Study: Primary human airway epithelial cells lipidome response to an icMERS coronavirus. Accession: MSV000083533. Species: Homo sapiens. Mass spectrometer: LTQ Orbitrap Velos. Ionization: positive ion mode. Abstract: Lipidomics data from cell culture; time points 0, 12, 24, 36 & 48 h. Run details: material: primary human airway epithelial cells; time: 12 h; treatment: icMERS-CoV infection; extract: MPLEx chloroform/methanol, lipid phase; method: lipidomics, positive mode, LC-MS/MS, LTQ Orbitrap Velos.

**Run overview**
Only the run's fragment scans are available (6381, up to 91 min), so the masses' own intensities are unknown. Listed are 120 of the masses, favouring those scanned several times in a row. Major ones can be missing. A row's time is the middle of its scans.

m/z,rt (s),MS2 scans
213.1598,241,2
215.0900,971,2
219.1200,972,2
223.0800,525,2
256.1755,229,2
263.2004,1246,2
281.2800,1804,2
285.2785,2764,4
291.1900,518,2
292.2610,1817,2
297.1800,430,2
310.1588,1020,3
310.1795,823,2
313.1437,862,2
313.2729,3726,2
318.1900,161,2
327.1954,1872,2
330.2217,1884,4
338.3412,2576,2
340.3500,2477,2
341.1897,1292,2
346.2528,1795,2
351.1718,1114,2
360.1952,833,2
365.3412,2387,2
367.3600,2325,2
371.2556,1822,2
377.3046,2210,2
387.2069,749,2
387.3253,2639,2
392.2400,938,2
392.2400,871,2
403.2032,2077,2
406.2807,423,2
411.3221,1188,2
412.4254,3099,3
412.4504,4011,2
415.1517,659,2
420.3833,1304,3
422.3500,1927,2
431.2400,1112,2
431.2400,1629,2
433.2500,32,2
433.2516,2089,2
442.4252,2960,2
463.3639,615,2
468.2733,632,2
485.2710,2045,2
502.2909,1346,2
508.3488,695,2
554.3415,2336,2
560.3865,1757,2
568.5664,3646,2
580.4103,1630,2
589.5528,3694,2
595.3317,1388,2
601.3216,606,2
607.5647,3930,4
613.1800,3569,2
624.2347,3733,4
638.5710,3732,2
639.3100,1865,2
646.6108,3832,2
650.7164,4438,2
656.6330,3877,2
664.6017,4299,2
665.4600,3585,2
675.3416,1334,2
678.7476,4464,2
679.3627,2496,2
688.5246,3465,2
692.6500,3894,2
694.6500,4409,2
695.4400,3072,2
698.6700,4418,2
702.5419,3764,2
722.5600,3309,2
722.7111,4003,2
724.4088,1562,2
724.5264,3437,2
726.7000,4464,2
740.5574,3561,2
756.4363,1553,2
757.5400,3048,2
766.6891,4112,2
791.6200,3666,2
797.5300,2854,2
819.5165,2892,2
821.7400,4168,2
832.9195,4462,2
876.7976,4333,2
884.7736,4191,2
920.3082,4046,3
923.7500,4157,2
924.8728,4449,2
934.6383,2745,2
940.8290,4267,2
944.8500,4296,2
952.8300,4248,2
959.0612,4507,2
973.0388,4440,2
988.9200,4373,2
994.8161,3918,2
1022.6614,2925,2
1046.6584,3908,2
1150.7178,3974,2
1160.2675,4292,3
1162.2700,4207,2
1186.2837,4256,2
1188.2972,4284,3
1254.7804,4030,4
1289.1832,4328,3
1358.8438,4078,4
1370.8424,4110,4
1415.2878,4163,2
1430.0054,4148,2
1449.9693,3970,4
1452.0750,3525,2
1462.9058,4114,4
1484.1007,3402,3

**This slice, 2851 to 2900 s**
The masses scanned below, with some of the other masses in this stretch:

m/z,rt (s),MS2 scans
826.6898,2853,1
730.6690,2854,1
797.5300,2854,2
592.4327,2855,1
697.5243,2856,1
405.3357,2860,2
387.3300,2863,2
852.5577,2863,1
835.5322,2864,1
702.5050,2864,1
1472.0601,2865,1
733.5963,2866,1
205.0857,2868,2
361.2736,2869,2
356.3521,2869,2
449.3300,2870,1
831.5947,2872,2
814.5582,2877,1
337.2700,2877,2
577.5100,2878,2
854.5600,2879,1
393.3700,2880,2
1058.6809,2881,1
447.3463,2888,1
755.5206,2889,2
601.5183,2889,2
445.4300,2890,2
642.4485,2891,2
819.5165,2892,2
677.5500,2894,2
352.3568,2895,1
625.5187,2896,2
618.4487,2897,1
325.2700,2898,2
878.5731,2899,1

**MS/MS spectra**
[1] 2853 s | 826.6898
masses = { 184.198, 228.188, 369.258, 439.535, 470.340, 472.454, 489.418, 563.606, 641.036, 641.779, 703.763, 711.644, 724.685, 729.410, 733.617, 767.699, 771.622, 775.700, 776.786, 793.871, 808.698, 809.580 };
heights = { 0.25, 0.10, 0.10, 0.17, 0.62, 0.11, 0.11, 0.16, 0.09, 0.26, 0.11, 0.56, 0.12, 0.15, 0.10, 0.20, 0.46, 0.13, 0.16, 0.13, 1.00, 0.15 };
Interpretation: Tentative composition C52H92NO6+. Much of the strong signal is not assigned to this ion.

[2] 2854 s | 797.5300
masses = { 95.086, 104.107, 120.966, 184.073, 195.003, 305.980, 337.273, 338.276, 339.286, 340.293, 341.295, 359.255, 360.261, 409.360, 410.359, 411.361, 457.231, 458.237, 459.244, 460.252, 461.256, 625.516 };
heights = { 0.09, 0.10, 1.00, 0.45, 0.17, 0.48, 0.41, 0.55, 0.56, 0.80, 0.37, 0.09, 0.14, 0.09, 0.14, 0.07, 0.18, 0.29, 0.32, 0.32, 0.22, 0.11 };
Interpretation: By mass alone: 104.107 C5H14NO+, 95.086 C7H11+.

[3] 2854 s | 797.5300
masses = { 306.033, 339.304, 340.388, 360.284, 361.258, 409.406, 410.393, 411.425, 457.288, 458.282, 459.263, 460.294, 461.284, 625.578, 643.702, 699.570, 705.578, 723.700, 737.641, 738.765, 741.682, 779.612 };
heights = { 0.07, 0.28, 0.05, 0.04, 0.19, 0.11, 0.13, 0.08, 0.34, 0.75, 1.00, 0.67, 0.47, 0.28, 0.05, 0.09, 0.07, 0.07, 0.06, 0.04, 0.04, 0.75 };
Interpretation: Tentative composition C44H78O10P+. This ion alone may not settle the call.

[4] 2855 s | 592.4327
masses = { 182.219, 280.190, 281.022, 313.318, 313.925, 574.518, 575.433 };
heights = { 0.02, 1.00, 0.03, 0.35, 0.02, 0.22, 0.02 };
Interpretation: Likely the lipid PE O-26:1 (C31H62NO7P, [M+H]+). A better scan would help confirm this. Estimated probability 0.85.
Peaks: m/z 280.190 C16H26NO3+

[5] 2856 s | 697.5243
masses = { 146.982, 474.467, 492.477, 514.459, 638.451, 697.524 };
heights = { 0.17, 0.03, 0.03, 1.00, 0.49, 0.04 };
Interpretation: [M+Na]+ of SM 32:1;O2, C37H75N2O6P. Estimated probability 0.97.
Peaks: m/z 146.982 C2H5NaO4P+; m/z 638.451 C34H66NNaO6P+ (loss of C3H9N); m/z 697.524 C37H75N2NaO6P+ (precursor)

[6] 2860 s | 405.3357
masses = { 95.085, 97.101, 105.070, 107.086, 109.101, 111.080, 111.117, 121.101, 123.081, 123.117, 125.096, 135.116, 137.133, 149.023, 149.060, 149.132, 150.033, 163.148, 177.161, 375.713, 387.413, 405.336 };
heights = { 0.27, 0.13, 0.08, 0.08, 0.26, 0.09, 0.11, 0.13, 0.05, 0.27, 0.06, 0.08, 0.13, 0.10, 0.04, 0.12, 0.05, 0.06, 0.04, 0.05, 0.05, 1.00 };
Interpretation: Tentative composition C26H45O3+. Estimated probability 0.78.
Peaks: m/z 95.085 C7H11+; m/z 97.101 C7H13+; m/z 105.070 C8H9+; m/z 107.086 C8H11+; m/z 109.101 C8H13+; m/z 111.080 C7H11O+; m/z 111.117 C8H15+; m/z 121.101 C9H13+; m/z 123.081 C8H11O+; m/z 123.117 C9H15+; m/z 125.096 C8H13O+; m/z 135.116 C10H15+; m/z 137.133 C10H17+; m/z 149.060 C9H9O2+; m/z 149.132 C11H17+; m/z 163.148 C12H19+; m/z 405.336 C26H45O3+ (precursor)

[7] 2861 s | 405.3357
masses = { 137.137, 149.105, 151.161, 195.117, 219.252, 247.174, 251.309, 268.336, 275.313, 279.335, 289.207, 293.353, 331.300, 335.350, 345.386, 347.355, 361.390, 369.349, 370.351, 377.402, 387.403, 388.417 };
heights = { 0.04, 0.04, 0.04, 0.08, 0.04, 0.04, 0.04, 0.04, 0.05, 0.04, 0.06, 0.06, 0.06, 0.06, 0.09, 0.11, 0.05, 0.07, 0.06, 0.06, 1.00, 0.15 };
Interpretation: Tentative composition C26H45O3+. A better scan would help confirm this.

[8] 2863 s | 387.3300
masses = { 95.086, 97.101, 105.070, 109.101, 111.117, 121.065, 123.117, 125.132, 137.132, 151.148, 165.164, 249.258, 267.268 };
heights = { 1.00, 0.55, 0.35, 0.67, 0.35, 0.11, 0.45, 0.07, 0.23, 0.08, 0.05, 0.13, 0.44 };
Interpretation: Candidate ion formulas, none certain: C23H47O2S+, score 0.35. By mass alone: 151.148 C11H19+, 137.132 C10H17+, 125.132 C9H17+, 123.117 C9H15+, 111.117 C8H15+, 109.101 C8H13+, 105.070 C8H9+, 97.101 C7H13+, 95.086 C7H11+.

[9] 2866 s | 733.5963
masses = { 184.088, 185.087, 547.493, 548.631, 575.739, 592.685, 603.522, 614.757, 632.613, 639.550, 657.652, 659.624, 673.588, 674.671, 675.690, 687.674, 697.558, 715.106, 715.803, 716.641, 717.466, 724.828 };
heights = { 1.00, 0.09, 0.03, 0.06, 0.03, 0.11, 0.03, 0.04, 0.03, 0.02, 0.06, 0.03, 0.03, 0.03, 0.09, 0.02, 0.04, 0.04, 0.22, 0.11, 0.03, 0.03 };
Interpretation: Candidate ion formulas, none certain: C45H81O7+, score 0.08.

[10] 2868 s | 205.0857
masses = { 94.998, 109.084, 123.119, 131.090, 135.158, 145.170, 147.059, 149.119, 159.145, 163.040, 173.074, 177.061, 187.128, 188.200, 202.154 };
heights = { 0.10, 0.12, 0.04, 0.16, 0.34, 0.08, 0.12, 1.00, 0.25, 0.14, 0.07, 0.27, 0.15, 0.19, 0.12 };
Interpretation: Neutral losses: C3H6 to 163.040.

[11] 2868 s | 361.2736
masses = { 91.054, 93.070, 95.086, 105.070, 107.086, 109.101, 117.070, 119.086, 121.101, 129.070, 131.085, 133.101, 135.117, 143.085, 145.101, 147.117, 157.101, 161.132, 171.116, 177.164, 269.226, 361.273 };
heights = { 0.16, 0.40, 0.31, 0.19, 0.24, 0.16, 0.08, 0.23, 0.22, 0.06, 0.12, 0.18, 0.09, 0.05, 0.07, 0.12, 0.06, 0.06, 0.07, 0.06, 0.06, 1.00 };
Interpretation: The ion is C23H37O3+. Estimated probability 1.00.
Peaks: m/z 91.054 C7H7+; m/z 93.070 C7H9+; m/z 95.086 C7H11+; m/z 105.070 C8H9+; m/z 107.086 C8H11+; m/z 109.101 C8H13+; m/z 117.070 C9H9+; m/z 119.086 C9H11+; m/z 121.101 C9H13+; m/z 129.070 C10H9+; m/z 131.085 C10H11+; m/z 133.101 C10H13+; m/z 135.117 C10H15+; m/z 143.085 C11H11+; m/z 145.101 C11H13+; m/z 147.117 C11H15+; m/z 157.101 C12H13+; m/z 161.132 C12H17+; m/z 171.116 C13H15+ (loss of C10H22O3); m/z 177.164 C13H21+ (loss of C10H16O3); m/z 269.226 C20H29+ (loss of C3H8O3); m/z 361.273 C23H37O3+ (precursor)

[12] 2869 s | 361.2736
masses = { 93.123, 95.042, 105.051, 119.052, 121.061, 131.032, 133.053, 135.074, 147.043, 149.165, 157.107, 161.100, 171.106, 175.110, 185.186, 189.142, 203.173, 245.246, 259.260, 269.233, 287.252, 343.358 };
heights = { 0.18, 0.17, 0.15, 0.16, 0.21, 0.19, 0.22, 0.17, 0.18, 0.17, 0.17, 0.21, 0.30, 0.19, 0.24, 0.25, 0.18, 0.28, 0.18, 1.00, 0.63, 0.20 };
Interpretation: The ion is C23H37O3+. A better scan would help confirm this. Much of the strong signal is not assigned to this ion.

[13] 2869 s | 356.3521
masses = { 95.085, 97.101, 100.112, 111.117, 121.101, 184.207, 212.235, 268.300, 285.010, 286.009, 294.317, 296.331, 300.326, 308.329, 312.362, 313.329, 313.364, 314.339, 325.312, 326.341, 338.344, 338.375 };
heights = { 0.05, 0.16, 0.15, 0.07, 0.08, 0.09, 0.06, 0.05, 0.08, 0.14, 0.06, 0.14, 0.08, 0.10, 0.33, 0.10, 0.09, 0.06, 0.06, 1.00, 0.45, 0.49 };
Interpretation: The ion is C22H46NO2+. A better scan would help confirm this. Estimated probability 0.91.
Peaks: m/z 95.085 C7H11+; m/z 97.101 C7H13+; m/z 111.117 C8H15+; m/z 121.101 C9H13+; m/z 268.300 C18H38N+ (loss of C4H8O2); m/z 294.317 C20H40N+ (loss of C2H6O2); m/z 296.331 C20H42N+ (loss of C2H4O2); m/z 300.326 C19H42NO+ (loss of C3H4O); m/z 312.362 C21H46N+ (loss of CO2); m/z 325.312 C21H41O2+ (loss of CH5N); m/z 326.341 C21H44NO+ (loss of CH2O)

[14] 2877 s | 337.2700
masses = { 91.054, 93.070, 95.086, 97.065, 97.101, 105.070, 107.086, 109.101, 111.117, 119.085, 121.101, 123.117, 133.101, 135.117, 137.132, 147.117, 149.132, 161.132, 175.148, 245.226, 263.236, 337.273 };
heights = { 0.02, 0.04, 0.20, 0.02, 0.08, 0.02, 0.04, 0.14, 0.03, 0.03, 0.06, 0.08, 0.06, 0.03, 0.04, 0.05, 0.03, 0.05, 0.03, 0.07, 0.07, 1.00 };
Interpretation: By mass alone: 137.132 C10H17+, 135.117 C10H15+, 133.101 C10H13+, 123.117 C9H15+, 121.101 C9H13+, 119.085 C9H11+, 111.117 C8H15+, 109.101 C8H13+, 107.086 C8H11+, 105.070 C8H9+, 97.101 C7H13+, 95.086 C7H11+, 93.070 C7H9+, 91.054 C7H7+.

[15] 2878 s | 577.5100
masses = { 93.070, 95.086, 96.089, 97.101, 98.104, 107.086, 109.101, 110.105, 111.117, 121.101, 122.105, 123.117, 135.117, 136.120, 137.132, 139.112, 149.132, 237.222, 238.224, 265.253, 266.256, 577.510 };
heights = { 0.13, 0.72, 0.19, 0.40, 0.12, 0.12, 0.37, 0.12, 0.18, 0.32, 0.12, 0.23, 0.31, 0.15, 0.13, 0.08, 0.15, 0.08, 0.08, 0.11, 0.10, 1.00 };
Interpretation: Candidate ion formulas, none certain: C37H70O2P+, score 0.81. By mass alone: 149.132 C11H17+, 137.132 C10H17+, 135.117 C10H15+, 123.117 C9H15+, 121.101 C9H13+, 111.117 C8H15+, 109.101 C8H13+, 107.086 C8H11+, 97.101 C7H13+, 95.086 C7H11+, 93.070 C7H9+.

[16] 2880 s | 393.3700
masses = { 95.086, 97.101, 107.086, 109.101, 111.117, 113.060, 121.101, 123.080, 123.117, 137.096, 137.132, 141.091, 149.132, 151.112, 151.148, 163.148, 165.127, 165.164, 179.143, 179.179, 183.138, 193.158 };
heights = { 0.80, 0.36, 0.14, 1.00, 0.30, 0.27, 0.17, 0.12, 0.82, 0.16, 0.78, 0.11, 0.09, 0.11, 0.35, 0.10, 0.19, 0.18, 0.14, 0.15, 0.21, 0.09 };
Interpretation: Tentative composition C26H49O2+. Estimated probability 0.82.
Peaks: m/z 95.086 C7H11+; m/z 97.101 C7H13+; m/z 107.086 C8H11+; m/z 109.101 C8H13+; m/z 111.117 C8H15+; m/z 113.060 C6H9O2+; m/z 121.101 C9H13+; m/z 123.080 C8H11O+; m/z 123.117 C9H15+; m/z 137.096 C9H13O+; m/z 137.132 C10H17+; m/z 141.091 C8H13O2+; m/z 149.132 C11H17+; m/z 151.112 C10H15O+; m/z 151.148 C11H19+; m/z 163.148 C12H19+; m/z 165.127 C11H17O+; m/z 165.164 C12H21+; m/z 179.143 C12H19O+; m/z 179.179 C13H23+; m/z 183.138 C11H19O2+; m/z 193.158 C13H21O+

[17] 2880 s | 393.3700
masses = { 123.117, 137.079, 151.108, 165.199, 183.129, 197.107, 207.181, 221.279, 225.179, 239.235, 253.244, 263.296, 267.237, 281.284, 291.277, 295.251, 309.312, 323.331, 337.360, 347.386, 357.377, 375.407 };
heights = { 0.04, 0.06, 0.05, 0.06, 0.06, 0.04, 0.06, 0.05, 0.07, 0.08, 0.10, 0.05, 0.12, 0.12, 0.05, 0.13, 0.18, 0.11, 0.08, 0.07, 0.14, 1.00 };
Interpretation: Tentative composition C26H49O2+. A better scan would help confirm this. Much of the strong signal is not assigned to this ion.

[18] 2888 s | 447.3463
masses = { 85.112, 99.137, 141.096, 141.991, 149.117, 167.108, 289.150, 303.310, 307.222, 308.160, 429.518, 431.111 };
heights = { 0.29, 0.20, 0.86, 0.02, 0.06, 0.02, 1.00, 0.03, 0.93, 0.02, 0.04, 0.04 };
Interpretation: Tentative composition C28H47O4+. Much of the strong signal is not assigned to this ion.

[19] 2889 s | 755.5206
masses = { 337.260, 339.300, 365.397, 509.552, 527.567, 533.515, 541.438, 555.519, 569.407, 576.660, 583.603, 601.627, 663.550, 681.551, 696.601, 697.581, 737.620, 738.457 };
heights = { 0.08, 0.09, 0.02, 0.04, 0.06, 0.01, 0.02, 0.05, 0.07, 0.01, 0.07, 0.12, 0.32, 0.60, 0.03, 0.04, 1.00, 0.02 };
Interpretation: Tentative composition C42H76O9P+. A better scan would help confirm this. Much of the strong signal is not assigned to this ion.

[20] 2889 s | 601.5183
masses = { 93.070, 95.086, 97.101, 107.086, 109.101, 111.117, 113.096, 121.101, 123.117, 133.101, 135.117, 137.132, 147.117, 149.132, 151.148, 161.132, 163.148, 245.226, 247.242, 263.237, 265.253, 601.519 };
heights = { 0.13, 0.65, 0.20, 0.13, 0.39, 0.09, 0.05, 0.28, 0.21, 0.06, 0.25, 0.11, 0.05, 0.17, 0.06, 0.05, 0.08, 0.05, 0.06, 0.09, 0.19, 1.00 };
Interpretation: Ion C39H69O4+, likely [M+H-H2O]+ of C39H70O5; structure open. Estimated probability 0.84.
Peaks: m/z 93.070 C7H9+; m/z 95.086 C7H11+; m/z 97.101 C7H13+; m/z 107.086 C8H11+; m/z 109.101 C8H13+; m/z 111.117 C8H15+; m/z 113.096 C7H13O+; m/z 121.101 C9H13+; m/z 123.117 C9H15+; m/z 133.101 C10H13+; m/z 135.117 C10H15+; m/z 137.132 C10H17+; m/z 147.117 C11H15+; m/z 149.132 C11H17+; m/z 151.148 C11H19+; m/z 161.132 C12H17+; m/z 163.148 C12H19+; m/z 245.226 C18H29+; m/z 247.242 C18H31+; m/z 263.237 C18H31O+; m/z 265.253 C18H33O+; m/z 601.519 C39H69O4+ (precursor)

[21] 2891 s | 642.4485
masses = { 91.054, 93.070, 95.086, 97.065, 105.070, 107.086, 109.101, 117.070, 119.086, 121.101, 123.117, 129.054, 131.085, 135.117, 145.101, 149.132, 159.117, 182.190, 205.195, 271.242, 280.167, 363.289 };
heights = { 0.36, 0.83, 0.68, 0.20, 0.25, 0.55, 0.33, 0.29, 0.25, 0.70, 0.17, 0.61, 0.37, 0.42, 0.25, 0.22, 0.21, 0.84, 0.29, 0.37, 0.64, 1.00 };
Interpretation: The ion is C35H65NO7P+. Estimated probability 1.00. Likely class: Glycerophospholipids.
Peaks: m/z 91.054 C7H7+; m/z 93.070 C7H9+; m/z 95.086 C7H11+; m/z 97.065 C6H9O+; m/z 105.070 C8H9+; m/z 107.086 C8H11+; m/z 109.101 C8H13+; m/z 117.070 C9H9+; m/z 119.086 C9H11+; m/z 121.101 C9H13+; m/z 123.117 C9H15+; m/z 129.054 C6H9O3+; m/z 131.085 C10H11+; m/z 135.117 C10H15+; m/z 145.101 C11H13+; m/z 149.132 C11H17+; m/z 159.117 C12H15+; m/z 182.190 C12H24N+; m/z 205.195 C15H25+; m/z 271.242 C20H31+; m/z 280.167 C12H27NO4P+; m/z 363.289 C23H39O3+

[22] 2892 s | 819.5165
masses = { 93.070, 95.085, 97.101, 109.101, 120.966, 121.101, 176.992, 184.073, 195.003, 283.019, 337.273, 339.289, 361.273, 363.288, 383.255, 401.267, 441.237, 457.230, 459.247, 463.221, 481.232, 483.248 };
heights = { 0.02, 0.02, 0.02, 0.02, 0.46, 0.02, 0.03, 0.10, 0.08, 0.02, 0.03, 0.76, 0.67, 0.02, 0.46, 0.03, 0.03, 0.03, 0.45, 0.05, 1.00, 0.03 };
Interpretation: Ion C44H77NaO10P+, likely [M+Na]+ of C44H77O10P; structure open. Estimated probability 0.73.
Peaks: m/z 195.003 C3H9NaO6P+; m/z 339.289 C21H39O3+; m/z 459.247 C21H41NaO7P+; m/z 463.221 C23H37NaO6P+; m/z 481.232 C23H39NaO7P+

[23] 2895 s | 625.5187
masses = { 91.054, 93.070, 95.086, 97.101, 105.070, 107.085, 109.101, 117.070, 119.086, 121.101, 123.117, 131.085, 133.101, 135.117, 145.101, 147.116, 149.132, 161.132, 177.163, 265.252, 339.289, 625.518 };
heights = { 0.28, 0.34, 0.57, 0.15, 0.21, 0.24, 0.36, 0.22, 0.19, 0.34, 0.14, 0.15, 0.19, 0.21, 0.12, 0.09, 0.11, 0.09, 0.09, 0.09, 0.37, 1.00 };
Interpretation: Ion C41H69O4+, likely [M+H-H2O]+ of C41H70O5; structure open. Estimated probability 0.97.
Peaks: m/z 91.054 C7H7+; m/z 93.070 C7H9+; m/z 95.086 C7H11+; m/z 97.101 C7H13+; m/z 105.070 C8H9+; m/z 107.085 C8H11+; m/z 109.101 C8H13+; m/z 117.070 C9H9+; m/z 119.086 C9H11+; m/z 121.101 C9H13+; m/z 123.117 C9H15+; m/z 131.085 C10H11+; m/z 133.101 C10H13+; m/z 135.117 C10H15+; m/z 145.101 C11H13+; m/z 147.116 C11H15+; m/z 149.132 C11H17+; m/z 161.132 C12H17+; m/z 177.163 C13H21+; m/z 265.252 C18H33O+; m/z 339.289 C21H39O3+; m/z 625.518 C41H69O4+ (precursor)

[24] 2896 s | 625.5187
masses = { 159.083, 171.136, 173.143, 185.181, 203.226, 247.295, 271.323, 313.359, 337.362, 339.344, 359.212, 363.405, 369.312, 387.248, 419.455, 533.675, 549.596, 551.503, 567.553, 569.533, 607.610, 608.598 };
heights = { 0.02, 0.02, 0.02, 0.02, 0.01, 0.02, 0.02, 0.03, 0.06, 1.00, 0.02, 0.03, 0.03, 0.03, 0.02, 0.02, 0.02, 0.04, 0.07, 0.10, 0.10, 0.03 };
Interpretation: The ion is C41H69O4+. A better scan would help confirm this. Much of the strong signal is not assigned to this ion.

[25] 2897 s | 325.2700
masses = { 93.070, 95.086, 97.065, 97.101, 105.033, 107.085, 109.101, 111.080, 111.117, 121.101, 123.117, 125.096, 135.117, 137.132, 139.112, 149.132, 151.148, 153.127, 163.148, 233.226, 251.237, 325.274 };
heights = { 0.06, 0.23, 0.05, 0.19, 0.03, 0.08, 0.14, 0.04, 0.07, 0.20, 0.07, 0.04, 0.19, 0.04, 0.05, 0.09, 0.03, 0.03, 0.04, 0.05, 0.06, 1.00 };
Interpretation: By mass alone: 123.117 C9H15+, 121.101 C9H13+, 111.117 C8H15+, 109.101 C8H13+, 107.085 C8H11+, 97.101 C7H13+, 95.086 C7H11+, 93.070 C7H9+.

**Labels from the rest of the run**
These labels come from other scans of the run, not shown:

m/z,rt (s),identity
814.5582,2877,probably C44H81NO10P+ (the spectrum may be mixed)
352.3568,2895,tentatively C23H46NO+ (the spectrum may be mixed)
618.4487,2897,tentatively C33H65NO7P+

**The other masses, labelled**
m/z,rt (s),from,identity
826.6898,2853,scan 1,tentatively C52H92NO6+ (the spectrum may be mixed)
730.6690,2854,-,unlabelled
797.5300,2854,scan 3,tentatively C44H78O10P+
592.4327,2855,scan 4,"likely PE O-26:1, C31H62NO7P [M+H]+"
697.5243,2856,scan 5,"SM 32:1;O2, C37H75N2O6P [M+Na]+"
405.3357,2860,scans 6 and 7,tentatively C26H45O3+
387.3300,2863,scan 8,unlabelled
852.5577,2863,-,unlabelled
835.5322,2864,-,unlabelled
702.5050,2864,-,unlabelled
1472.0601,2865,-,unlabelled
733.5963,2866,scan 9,unlabelled
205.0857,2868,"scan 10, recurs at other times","unlabelled (perhaps background, or a peak's tail)"
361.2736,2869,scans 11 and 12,C23H37O3+
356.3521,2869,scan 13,probably C22H46NO2+
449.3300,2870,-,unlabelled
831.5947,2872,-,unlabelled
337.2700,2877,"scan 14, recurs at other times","unlabelled (perhaps background, or a peak's tail)"
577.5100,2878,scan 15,unlabelled
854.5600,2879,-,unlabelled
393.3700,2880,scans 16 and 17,tentatively C26H49O2+
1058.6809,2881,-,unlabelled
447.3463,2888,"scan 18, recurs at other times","tentatively C28H47O4+ (the spectrum may be mixed) (perhaps background, or a peak's tail)"
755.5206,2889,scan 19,tentatively C42H76O9P+ (the spectrum may be mixed)
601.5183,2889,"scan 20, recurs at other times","probably C39H70O5 [M+H-H2O]+ (perhaps background, or a peak's tail)"
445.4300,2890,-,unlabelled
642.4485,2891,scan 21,C35H65NO7P+
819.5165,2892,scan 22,probably C44H77O10P [M+Na]+
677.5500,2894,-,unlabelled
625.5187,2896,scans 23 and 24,probably C41H70O5 [M+H-H2O]+
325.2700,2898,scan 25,unlabelled
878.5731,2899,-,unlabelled